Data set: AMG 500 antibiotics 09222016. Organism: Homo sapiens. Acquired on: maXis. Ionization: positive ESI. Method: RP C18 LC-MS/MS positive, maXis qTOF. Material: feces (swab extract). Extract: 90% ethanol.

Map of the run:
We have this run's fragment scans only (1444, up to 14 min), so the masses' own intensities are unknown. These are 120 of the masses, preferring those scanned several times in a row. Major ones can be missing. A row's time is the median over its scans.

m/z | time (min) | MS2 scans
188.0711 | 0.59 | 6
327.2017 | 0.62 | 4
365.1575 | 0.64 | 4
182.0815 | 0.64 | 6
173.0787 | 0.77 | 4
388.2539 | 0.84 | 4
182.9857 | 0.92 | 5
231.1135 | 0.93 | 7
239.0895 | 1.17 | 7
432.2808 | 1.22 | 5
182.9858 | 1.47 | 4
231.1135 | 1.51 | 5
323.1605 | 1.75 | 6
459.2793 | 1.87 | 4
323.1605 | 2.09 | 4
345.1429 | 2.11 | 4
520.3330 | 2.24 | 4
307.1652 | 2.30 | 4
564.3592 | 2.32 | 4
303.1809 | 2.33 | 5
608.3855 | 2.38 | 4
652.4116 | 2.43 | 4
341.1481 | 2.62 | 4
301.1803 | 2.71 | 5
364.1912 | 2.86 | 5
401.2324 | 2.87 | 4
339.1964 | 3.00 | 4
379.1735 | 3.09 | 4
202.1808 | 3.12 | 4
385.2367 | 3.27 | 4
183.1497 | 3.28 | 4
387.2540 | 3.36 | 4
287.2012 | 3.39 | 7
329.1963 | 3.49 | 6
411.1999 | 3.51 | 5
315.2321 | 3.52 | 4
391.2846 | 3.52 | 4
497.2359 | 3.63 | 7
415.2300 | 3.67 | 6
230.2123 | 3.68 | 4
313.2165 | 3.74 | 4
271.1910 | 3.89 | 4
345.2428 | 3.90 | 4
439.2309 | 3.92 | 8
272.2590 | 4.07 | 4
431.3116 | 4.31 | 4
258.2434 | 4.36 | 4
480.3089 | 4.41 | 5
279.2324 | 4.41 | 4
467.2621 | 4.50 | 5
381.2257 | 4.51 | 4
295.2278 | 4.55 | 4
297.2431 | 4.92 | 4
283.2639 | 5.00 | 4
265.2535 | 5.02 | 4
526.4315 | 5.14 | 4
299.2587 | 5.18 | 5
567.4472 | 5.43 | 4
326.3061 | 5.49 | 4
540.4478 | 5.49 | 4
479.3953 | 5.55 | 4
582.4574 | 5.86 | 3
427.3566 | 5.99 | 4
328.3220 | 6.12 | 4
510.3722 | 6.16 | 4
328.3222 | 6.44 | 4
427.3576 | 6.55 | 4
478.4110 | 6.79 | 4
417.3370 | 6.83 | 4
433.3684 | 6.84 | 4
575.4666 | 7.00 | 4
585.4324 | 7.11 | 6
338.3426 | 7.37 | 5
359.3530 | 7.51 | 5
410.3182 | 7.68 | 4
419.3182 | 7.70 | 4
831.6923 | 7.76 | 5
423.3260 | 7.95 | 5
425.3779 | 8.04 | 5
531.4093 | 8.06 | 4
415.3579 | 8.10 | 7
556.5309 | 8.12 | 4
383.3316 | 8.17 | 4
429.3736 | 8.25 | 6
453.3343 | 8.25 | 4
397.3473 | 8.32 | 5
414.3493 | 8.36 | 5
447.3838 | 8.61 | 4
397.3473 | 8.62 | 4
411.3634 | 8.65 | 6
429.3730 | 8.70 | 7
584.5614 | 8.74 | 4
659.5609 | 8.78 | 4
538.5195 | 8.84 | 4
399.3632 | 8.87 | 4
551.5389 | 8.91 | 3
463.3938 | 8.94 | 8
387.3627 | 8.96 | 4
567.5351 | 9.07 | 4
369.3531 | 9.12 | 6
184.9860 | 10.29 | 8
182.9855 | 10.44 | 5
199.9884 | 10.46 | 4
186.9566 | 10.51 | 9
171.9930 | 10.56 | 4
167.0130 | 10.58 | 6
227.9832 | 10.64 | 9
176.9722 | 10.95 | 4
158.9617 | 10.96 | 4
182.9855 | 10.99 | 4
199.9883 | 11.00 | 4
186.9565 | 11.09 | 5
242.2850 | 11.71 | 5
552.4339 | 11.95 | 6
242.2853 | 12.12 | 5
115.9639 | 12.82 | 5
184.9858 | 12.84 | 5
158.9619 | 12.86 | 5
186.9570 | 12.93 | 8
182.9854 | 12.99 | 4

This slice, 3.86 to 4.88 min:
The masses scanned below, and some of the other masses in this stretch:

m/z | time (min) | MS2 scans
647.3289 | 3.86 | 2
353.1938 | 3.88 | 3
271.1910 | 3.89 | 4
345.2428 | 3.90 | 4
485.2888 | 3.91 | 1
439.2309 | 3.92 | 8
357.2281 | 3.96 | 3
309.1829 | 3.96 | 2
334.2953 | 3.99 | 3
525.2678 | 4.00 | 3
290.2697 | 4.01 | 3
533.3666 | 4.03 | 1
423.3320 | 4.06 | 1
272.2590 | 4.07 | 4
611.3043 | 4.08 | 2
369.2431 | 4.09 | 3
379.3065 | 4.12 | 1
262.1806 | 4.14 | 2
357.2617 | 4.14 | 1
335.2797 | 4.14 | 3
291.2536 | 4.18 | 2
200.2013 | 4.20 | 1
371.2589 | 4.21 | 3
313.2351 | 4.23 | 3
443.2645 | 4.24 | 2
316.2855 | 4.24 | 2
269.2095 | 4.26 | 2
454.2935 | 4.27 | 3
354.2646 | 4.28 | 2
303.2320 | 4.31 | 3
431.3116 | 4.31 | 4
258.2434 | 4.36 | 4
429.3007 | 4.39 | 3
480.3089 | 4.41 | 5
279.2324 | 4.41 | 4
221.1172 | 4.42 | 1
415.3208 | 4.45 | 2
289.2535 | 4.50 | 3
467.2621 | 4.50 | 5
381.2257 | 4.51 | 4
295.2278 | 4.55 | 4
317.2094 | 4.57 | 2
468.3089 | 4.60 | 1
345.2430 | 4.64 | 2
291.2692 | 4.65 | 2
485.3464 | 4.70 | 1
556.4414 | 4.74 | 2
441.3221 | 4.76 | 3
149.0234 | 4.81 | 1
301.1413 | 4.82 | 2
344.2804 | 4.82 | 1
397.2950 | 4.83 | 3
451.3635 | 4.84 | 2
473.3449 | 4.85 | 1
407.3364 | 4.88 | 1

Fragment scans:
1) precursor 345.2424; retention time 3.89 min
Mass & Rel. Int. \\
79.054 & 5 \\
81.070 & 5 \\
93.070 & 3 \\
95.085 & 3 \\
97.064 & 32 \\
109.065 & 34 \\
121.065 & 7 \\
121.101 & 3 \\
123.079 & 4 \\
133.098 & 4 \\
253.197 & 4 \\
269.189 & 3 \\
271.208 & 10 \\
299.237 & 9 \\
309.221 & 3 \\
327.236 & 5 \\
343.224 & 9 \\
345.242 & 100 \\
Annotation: Tentatively 3-oxo-23,24-bisnor-4-cholenoate, CC(C(=O)O)C1CCC2C3CCC4=CC(=O)CCC4(C)C3CCC12C (C22H32O3, [M+H]+). Class: Steroids and steroid derivatives.
Peak assignments:
- 79.054 C6H7+
- 81.070 C6H9+
- 93.070 C7H9+
- 95.085 C7H11+
- 97.064 C6H9O+
- 109.065 C7H9O+
- 121.065 C8H9O+
- 121.101 C9H13+
- 123.079 C8H11O+
- 269.189 C19H25O+ (loss of C3H8O2)
- 299.237 C21H31O+ (loss of CH2O2)
- 309.221 C22H29O+ (loss of 2 H2O)
- 345.242 precursor
Possible structures for C22H32O3 [M+H]+ (probability):
- 3-oxo-23,24-bisnor-4-cholenoate, CC(C(=O)O)C1CCC2C3CCC4=CC(=O)CCC4(C)C3CCC12C (0.54)
- CC(O)(C=O)C1CCC2C3CCC4=CC(=O)CCC4(C)C3CCC21C (0.06)
- Testosterone propionate, CCC(=O)OC1CCC2C3CC=C4CC(=O)CCC4(C)C3CCC12C (0.04)
- none of these (0.36)

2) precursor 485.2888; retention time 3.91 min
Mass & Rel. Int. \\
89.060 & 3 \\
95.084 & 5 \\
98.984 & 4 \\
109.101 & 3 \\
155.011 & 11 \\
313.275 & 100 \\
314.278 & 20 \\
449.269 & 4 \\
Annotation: LPG 16:0, C22H45O9P, [M+H]+ (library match). Branching and the place of the chain on the backbone are not determined.
Peak assignments:
- 109.101 C8H13+
- 155.011 C3H8O5P+
- 313.275 C19H37O3+

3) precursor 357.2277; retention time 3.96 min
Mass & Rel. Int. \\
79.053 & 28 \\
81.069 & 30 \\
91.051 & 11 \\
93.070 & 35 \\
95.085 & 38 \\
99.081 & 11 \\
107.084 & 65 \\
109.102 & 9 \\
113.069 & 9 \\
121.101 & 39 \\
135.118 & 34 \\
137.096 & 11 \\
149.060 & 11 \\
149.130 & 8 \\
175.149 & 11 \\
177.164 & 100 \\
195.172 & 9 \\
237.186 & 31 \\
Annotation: Ion C19H33O6+, likely [M+H]+ of C19H32O6; structure open.
Peak assignments:
- 79.053 C6H7+
- 93.070 C7H9+
- 95.085 C7H11+
- 99.081 C6H11O+
- 121.101 C9H13+
- 137.096 C9H13O+
- 149.060 C9H9O2+
- 175.149 C13H19+
- 177.164 C13H21+
- 237.186 C15H25O2+

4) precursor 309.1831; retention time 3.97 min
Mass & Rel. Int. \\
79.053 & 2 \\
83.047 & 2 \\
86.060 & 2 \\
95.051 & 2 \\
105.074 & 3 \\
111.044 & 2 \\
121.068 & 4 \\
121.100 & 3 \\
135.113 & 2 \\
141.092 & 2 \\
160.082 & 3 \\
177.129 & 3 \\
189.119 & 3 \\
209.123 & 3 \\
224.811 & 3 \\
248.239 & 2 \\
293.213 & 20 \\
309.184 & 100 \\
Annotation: Best ion formula, uncertain: C19H26NaO2+.

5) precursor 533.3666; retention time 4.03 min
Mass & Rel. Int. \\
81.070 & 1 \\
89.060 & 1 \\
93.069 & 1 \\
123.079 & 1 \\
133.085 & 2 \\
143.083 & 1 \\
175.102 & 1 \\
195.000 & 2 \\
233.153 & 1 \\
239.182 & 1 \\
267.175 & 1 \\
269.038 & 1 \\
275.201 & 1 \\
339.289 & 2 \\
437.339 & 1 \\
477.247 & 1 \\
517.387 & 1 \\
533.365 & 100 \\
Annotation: Best ion formula, uncertain: C26H54NaO9+. Another ion of the same compound would help confirm this.

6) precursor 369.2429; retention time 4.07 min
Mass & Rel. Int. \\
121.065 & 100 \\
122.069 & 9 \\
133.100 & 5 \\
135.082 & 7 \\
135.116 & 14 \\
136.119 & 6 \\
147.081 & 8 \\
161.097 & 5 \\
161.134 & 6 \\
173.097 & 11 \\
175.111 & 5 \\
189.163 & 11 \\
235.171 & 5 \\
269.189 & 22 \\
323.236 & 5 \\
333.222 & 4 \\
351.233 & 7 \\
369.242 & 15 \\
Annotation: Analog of testolactone (CC12CCC3C(CC=C4CC(=O)C=CC43C)C1CCC(=O)O2); mass difference +68.0626, +C5H8. 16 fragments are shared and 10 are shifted. That gives C24H32O3 ([M+H]+). Treat the relationship as a lead only.
Peak assignments:
- 121.065 C8H9O+
- 133.100 C10H13+
- 147.081 C10H11O+
- 173.097 C12H13O+
- 175.111 C12H15O+
- 189.163 C14H21+
- 269.189 C19H25O+
- 333.222 C24H29O+ (loss of 2 H2O)
- 351.233 C24H31O2+ (loss of H2O)
- 369.242 precursor

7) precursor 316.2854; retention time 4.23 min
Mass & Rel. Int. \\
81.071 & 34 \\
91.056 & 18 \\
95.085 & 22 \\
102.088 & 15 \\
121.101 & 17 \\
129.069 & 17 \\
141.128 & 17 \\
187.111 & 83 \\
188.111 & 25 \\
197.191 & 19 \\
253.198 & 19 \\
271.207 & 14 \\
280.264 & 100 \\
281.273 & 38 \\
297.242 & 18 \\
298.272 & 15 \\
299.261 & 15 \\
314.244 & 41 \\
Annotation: Ion formula C18H38NO3+; adduct and structure open.

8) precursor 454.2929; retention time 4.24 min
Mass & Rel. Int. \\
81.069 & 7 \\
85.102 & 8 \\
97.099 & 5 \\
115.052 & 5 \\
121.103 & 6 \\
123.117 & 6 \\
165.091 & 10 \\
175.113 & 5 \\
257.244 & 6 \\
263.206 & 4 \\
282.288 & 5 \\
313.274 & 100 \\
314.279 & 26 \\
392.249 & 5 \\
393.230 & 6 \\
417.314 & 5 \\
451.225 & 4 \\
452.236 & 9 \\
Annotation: LPE 16:0, C21H44NO7P, [M+H]+; lysophosphatidylethanolamine by its class-specific fragments.
Peak assignments:
- 81.069 C6H9+
- 123.117 C9H15+
- 165.091 C10H13O2+
- 313.274 C19H37O3+

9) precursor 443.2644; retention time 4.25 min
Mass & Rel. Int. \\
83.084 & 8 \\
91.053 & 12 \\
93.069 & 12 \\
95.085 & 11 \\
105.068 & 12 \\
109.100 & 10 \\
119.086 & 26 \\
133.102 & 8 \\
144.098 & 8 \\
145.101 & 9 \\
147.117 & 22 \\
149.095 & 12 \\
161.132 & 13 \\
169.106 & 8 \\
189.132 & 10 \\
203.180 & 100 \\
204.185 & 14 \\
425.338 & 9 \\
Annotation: Ion formula C23H39O8+; adduct and structure open. Class: Prenol lipids.
Peak assignments:
- 91.053 C7H7+
- 93.069 C7H9+
- 95.085 C7H11+
- 133.102 C10H13+
- 145.101 C11H13+
- 147.117 C11H15+
- 149.095 C10H13O+
- 161.132 C12H17+
- 203.180 C15H23+

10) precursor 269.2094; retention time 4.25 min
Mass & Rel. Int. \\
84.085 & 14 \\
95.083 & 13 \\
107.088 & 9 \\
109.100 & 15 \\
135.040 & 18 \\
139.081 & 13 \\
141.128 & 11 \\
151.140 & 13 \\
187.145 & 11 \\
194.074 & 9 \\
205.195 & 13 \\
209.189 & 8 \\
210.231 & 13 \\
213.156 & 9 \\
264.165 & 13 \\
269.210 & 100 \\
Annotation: Best ion formula, uncertain: C14H30NaO3+. Another ion of the same compound would help confirm this.

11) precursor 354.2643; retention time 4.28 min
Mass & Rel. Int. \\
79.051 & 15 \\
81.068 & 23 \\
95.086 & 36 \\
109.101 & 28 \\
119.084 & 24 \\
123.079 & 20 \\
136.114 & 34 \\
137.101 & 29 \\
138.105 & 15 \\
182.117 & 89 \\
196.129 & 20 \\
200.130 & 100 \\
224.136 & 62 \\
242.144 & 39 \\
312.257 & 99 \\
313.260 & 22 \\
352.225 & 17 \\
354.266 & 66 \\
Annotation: Ion formula C20H36NO4+; adduct and structure open.

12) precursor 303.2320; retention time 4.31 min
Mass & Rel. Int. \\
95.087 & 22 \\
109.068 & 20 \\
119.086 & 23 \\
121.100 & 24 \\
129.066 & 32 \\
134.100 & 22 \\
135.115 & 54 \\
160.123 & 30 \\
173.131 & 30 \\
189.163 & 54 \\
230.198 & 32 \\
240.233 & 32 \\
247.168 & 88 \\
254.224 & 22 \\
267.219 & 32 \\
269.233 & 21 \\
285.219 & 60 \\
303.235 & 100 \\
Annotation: Mass differences fit C4H8 to 247.168. By mass alone: 119.086 C9H11+.

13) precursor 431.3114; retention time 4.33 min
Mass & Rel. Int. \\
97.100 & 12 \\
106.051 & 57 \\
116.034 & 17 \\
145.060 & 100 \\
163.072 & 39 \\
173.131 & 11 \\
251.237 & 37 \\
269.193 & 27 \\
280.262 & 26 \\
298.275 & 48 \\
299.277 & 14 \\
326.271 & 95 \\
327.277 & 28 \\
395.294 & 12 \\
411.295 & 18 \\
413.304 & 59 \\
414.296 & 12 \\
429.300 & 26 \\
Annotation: Ion C22H43N2O6+, likely [M+H]+ of C22H42N2O6; structure open. Class: Carboxylic acids and derivatives.
Peak assignments:
- 116.034 C4H6NO3+
- 145.060 C5H9N2O3+
- 251.237 C17H31O+
- 280.262 C18H34NO+
- 298.275 C18H36NO2+
- 326.271 C19H36NO3+
Possible structures for C22H42N2O6 [M+H]+ (probability):
- N-3-hydroxy-13-methyl-hexadecanoyl glycyl-serine, CC(C)CCCCCCCCCCCC(O)CC(=O)NCC(=O)NC(CO)C(=O)O (0.46)
- CCCCCCCCCCCCCCC(O)CC(=O)NCC(=O)NC(CO)C(=O)O (in silico) (0.04)
- none of these (0.50)

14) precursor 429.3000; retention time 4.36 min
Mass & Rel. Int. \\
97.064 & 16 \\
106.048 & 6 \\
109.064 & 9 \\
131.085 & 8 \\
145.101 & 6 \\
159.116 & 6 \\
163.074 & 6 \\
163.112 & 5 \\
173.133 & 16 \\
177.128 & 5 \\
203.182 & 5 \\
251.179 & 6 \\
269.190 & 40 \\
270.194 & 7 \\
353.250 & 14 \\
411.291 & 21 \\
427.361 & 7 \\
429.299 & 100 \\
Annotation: Ion formula C27H41O4+; adduct and structure open.
Peak assignments:
- 97.064 C6H9O+
- 109.064 C7H9O+
- 131.085 C10H11+
- 145.101 C11H13+
- 159.116 C12H15+
- 163.112 C11H15O+
- 173.133 C13H17+
- 177.128 C12H17O+
- 251.179 C19H23+
- 269.190 C19H25O+
- 411.291 C27H39O3+ (loss of H2O)
- 429.299 precursor

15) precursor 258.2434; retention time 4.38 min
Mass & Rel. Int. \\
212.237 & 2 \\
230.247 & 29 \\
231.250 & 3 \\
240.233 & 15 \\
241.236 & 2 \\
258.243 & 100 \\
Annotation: Ion formula C15H32NO2+; adduct and structure open.
Peak assignments:
- 212.237 C14H30N+ (loss of CH2O2)
- 230.247 C14H32NO+ (loss of CO)
- 240.233 C15H30NO+ (loss of H2O)
- 258.243 precursor

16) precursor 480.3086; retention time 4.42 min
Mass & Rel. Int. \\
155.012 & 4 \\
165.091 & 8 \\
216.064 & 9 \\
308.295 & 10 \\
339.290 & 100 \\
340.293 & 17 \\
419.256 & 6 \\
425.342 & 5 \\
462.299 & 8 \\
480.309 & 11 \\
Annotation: [M+H]+ of LPE 18:1, C23H46NO7P (rule-based lipid annotation).
Peak assignments:
- 165.091 C10H13O2+
- 216.064 C5H15NO6P+
- 308.295 C20H38NO+
- 339.290 C21H39O3+
- 419.256 C21H40O6P+ (loss of C2H7NO)
- 462.299 C23H45NO6P+ (loss of H2O)
- 480.309 precursor

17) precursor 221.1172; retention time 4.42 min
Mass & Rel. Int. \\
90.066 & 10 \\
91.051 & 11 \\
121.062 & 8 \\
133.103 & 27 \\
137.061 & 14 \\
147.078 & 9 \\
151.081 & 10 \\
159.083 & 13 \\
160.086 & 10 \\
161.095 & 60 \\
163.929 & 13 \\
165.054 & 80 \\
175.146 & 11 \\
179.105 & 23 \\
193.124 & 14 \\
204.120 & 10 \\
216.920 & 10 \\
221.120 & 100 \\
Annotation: Mass differences fit C4H8 to 165.054, C2H4O2 to 161.095. By mass alone: 160.086 C9H10N3+.

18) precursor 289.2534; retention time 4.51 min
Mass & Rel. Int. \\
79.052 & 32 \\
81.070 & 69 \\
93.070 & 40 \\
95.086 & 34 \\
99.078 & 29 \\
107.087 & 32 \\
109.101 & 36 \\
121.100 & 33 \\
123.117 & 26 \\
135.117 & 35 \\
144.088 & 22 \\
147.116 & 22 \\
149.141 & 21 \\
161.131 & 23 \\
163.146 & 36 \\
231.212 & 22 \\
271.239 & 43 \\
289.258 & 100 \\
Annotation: By mass alone: 135.117 C10H15+, 123.117 C9H15+, 109.101 C8H13+, 95.086 C7H11+, 93.070 C7H9+, 81.070 C6H9+.

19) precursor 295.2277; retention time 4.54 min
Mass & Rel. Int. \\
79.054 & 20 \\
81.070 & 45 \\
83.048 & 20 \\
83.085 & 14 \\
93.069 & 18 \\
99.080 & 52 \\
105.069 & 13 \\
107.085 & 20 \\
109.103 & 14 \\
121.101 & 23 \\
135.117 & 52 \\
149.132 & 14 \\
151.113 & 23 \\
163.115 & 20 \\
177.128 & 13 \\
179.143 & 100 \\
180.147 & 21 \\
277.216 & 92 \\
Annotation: Tentative: FA 18:3;O (C18H30O3, [M+H]+). Belongs to fatty acid.
Peak assignments:
- 79.054 C6H7+
- 81.070 C6H9+
- 83.085 C6H11+
- 93.069 C7H9+
- 99.080 C6H11O+
- 107.085 C8H11+
- 121.101 C9H13+
- 135.117 C10H15+
- 149.132 C11H17+
- 177.128 C12H17O+
- 179.143 C12H19O+
- 277.216 C18H29O2+ (loss of H2O)

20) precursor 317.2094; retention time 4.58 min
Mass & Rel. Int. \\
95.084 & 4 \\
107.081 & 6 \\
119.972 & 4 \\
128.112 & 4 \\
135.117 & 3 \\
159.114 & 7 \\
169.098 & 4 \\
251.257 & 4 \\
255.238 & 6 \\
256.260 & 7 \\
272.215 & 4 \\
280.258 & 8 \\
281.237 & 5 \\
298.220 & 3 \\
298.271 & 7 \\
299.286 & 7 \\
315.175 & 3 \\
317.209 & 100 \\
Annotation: Comes out with scan 19, and together they fit one molecule, C18H30O3, as [M+H]+ there and [M+Na]+ here. So this ion is probably C18H30NaO3+.

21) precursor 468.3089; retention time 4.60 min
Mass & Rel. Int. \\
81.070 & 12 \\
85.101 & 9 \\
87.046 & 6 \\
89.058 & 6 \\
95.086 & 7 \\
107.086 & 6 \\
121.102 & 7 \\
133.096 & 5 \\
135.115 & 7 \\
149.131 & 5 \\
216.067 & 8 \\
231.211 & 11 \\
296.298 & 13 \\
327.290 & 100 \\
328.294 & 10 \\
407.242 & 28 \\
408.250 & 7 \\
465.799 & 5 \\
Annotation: Lipid: LPE 17:0 (C22H46NO7P, [M+H]+).
Peak assignments:
- 81.070 C6H9+
- 85.101 C6H13+
- 95.086 C7H11+
- 107.086 C8H11+
- 121.102 C9H13+
- 231.211 C17H27+
- 327.290 C20H39O3+
- 408.250 C19H39NO6P+ (loss of C3H8O)

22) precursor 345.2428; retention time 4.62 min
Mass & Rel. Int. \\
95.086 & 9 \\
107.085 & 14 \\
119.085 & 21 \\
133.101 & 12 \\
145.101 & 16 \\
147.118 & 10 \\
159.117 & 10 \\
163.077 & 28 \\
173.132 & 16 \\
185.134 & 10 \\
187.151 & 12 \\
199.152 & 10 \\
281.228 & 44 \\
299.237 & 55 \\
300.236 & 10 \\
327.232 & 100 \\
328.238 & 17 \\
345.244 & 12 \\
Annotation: Ion formula C22H33O3+; adduct and structure open.
Peak assignments:
- 95.086 C7H11+
- 107.085 C8H11+
- 119.085 C9H11+
- 133.101 C10H13+
- 145.101 C11H13+
- 159.117 C12H15+
- 173.132 C13H17+
- 281.228 C21H29+ (loss of CH2O2 + H2O)
- 299.237 C21H31O+ (loss of CH2O2)
- 327.232 C22H31O2+ (loss of H2O)
- 345.244 precursor

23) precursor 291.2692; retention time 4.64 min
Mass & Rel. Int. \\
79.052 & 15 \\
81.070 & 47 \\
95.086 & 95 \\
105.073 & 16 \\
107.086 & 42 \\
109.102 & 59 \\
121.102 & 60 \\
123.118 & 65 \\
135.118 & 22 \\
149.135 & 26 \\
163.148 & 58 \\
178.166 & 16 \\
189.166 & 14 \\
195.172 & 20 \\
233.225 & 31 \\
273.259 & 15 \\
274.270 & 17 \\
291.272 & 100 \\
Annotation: By mass alone: 163.148 C12H19+, 135.118 C10H15+, 109.102 C8H13+, 107.086 C8H11+, 95.086 C7H11+, 81.070 C6H9+.

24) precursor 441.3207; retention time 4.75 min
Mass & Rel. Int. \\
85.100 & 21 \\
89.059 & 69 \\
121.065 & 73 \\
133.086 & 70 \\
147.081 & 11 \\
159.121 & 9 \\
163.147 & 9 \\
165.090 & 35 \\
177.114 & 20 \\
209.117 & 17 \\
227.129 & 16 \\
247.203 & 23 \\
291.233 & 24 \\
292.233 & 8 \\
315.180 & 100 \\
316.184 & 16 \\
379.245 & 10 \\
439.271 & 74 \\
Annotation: Ion C25H45O6+, likely [M+H]+ of C25H44O6; structure open. Class: Benzene and substituted derivatives.
Peak assignments:
- 85.100 C6H13+
- 121.065 C8H9O+
- 147.081 C10H11O+
- 165.090 C10H13O2+
- 209.117 C12H17O3+
- 227.129 C12H19O4+
- 291.233 C19H31O2+
- 315.180 C16H27O6+
- 379.245 C22H35O5+
Possible structures for C25H44O6 [M+H]+ (probability):
- CCCCCCC(C)(C)c1ccc(OCCOCCOCCOCCOCCO)cc1 (0.23)
- CCCCCCCCCc1ccc(OCCOCCOCCOCCOCCO)cc1 (0.22)
- none of these (0.55)

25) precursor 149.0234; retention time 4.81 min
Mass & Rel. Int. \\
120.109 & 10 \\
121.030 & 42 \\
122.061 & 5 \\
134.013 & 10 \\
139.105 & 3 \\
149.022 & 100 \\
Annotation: Ion formula C8H5O3+; adduct and structure open. This scan alone may not settle the call.

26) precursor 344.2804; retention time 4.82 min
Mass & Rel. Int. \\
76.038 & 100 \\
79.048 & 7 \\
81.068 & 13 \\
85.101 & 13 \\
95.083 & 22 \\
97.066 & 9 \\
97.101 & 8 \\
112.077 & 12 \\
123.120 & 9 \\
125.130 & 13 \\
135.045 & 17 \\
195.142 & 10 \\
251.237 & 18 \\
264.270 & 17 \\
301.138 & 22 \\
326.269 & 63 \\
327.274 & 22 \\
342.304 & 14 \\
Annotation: Ion formula C19H38NO4+; adduct and structure open.

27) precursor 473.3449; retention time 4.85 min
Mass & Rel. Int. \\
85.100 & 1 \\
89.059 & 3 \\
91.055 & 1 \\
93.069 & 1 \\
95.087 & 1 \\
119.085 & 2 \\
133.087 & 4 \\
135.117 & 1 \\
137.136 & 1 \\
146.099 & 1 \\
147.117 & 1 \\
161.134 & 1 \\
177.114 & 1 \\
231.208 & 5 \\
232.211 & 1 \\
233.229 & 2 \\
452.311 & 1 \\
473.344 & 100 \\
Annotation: [M+Na]+ of C24H50O7; a weak lead is Hexaethylene glycol monododecyl ether, CCCCCCCCCCCCOCCOCCOCCOCCOCCOCCO or something close to it. Another ion of the same compound would help confirm this.
Peak assignments:
- 91.055 C7H7+
- 93.069 C7H9+
- 119.085 C9H11+
- 135.117 C10H15+
- 147.117 C11H15+
- 473.344 precursor

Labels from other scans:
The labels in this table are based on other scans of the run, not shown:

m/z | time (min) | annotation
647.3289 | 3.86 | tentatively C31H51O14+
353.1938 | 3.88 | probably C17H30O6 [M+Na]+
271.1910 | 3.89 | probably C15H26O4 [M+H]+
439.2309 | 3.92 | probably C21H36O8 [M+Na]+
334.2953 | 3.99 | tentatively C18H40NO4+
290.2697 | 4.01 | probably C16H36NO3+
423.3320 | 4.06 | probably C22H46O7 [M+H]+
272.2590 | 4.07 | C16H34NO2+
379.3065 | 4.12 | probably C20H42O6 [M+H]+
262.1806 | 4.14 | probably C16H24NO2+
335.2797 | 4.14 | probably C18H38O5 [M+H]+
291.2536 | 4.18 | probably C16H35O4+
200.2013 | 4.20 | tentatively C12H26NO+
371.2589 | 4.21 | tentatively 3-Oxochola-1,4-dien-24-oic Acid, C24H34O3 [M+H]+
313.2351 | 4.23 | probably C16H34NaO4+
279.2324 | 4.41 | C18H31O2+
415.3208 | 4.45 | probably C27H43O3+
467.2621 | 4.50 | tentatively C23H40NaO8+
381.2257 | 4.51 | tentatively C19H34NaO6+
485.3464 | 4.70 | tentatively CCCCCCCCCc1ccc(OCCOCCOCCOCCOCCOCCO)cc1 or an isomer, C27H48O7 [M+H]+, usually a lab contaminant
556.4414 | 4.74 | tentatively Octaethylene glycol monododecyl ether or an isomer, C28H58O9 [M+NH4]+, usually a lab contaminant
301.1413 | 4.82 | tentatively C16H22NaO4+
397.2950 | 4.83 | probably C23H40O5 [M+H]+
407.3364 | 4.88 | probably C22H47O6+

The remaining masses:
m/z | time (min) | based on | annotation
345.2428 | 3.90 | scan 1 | tentatively 3-oxo-23,24-bisnor-4-cholenoate, C22H32O3 [M+H]+
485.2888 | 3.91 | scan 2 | putatively LPG 16:0, C22H45O9P [M+H]+
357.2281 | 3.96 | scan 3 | probably C19H32O6 [M+H]+
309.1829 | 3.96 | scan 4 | tentatively C19H26NaO2+
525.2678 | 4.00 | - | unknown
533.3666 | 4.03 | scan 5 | tentatively C26H54NaO9+
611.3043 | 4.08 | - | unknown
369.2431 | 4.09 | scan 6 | probably C24H32O3 [M+H]+
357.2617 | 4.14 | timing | probably [M+Na]+ of the molecule that gives 335.2797 (C18H38O5)
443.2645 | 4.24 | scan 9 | C23H39O8+
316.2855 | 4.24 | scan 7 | probably C18H38NO3+
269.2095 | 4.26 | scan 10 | tentatively C14H30NaO3+
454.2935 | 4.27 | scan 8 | LPE 16:0, C21H44NO7P [M+H]+
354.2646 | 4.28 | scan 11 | probably C20H36NO4+
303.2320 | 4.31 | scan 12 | unknown
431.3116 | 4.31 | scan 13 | probably C22H42N2O6 [M+H]+
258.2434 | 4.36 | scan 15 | C15H32NO2+
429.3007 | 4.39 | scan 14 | C27H41O4+
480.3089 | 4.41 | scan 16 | LPE 18:1, C23H46NO7P [M+H]+
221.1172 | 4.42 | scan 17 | unknown
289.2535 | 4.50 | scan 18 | unknown
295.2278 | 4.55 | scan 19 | tentatively FA 18:3;O or an isomer, C18H30O3 [M+H]+
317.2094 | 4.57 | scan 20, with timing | probably [M+Na]+ of the molecule that gives 295.2278 (tentatively FA 18:3;O or an isomer)
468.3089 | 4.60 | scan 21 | LPE 17:0, C22H46NO7P [M+H]+
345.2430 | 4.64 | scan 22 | C22H33O3+
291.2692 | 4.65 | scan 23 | unknown
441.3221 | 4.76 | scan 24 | probably C25H44O6 [M+H]+
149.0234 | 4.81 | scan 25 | probably C8H5O3+
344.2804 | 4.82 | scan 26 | probably C19H38NO4+
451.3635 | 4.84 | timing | probably [M+H]+ of the molecule that gives 473.3449 (tentatively Hexaethylene glycol monododecyl ether or an isomer), usually a lab contaminant
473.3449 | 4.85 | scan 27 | tentatively Hexaethylene glycol monododecyl ether or an isomer, C24H50O7 [M+Na]+, usually a lab contaminant

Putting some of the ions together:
- At 4.14 min, 2 masses probably come from one molecule, C18H38O5: 335.2797 [M+H]+ and 357.2617 [M+Na]+.
- At 4.55 min, 2 masses probably come from one molecule, tentatively FA 18:3;O or an isomer (C18H30O3): 295.2278 [M+H]+ and 317.2094 [M+Na]+.
- At 4.85 min, 2 masses probably come from one molecule, tentatively Hexaethylene glycol monododecyl ether or an isomer (C24H50O7), usually a lab contaminant: 473.3449 [M+Na]+ and 451.3635 [M+H]+.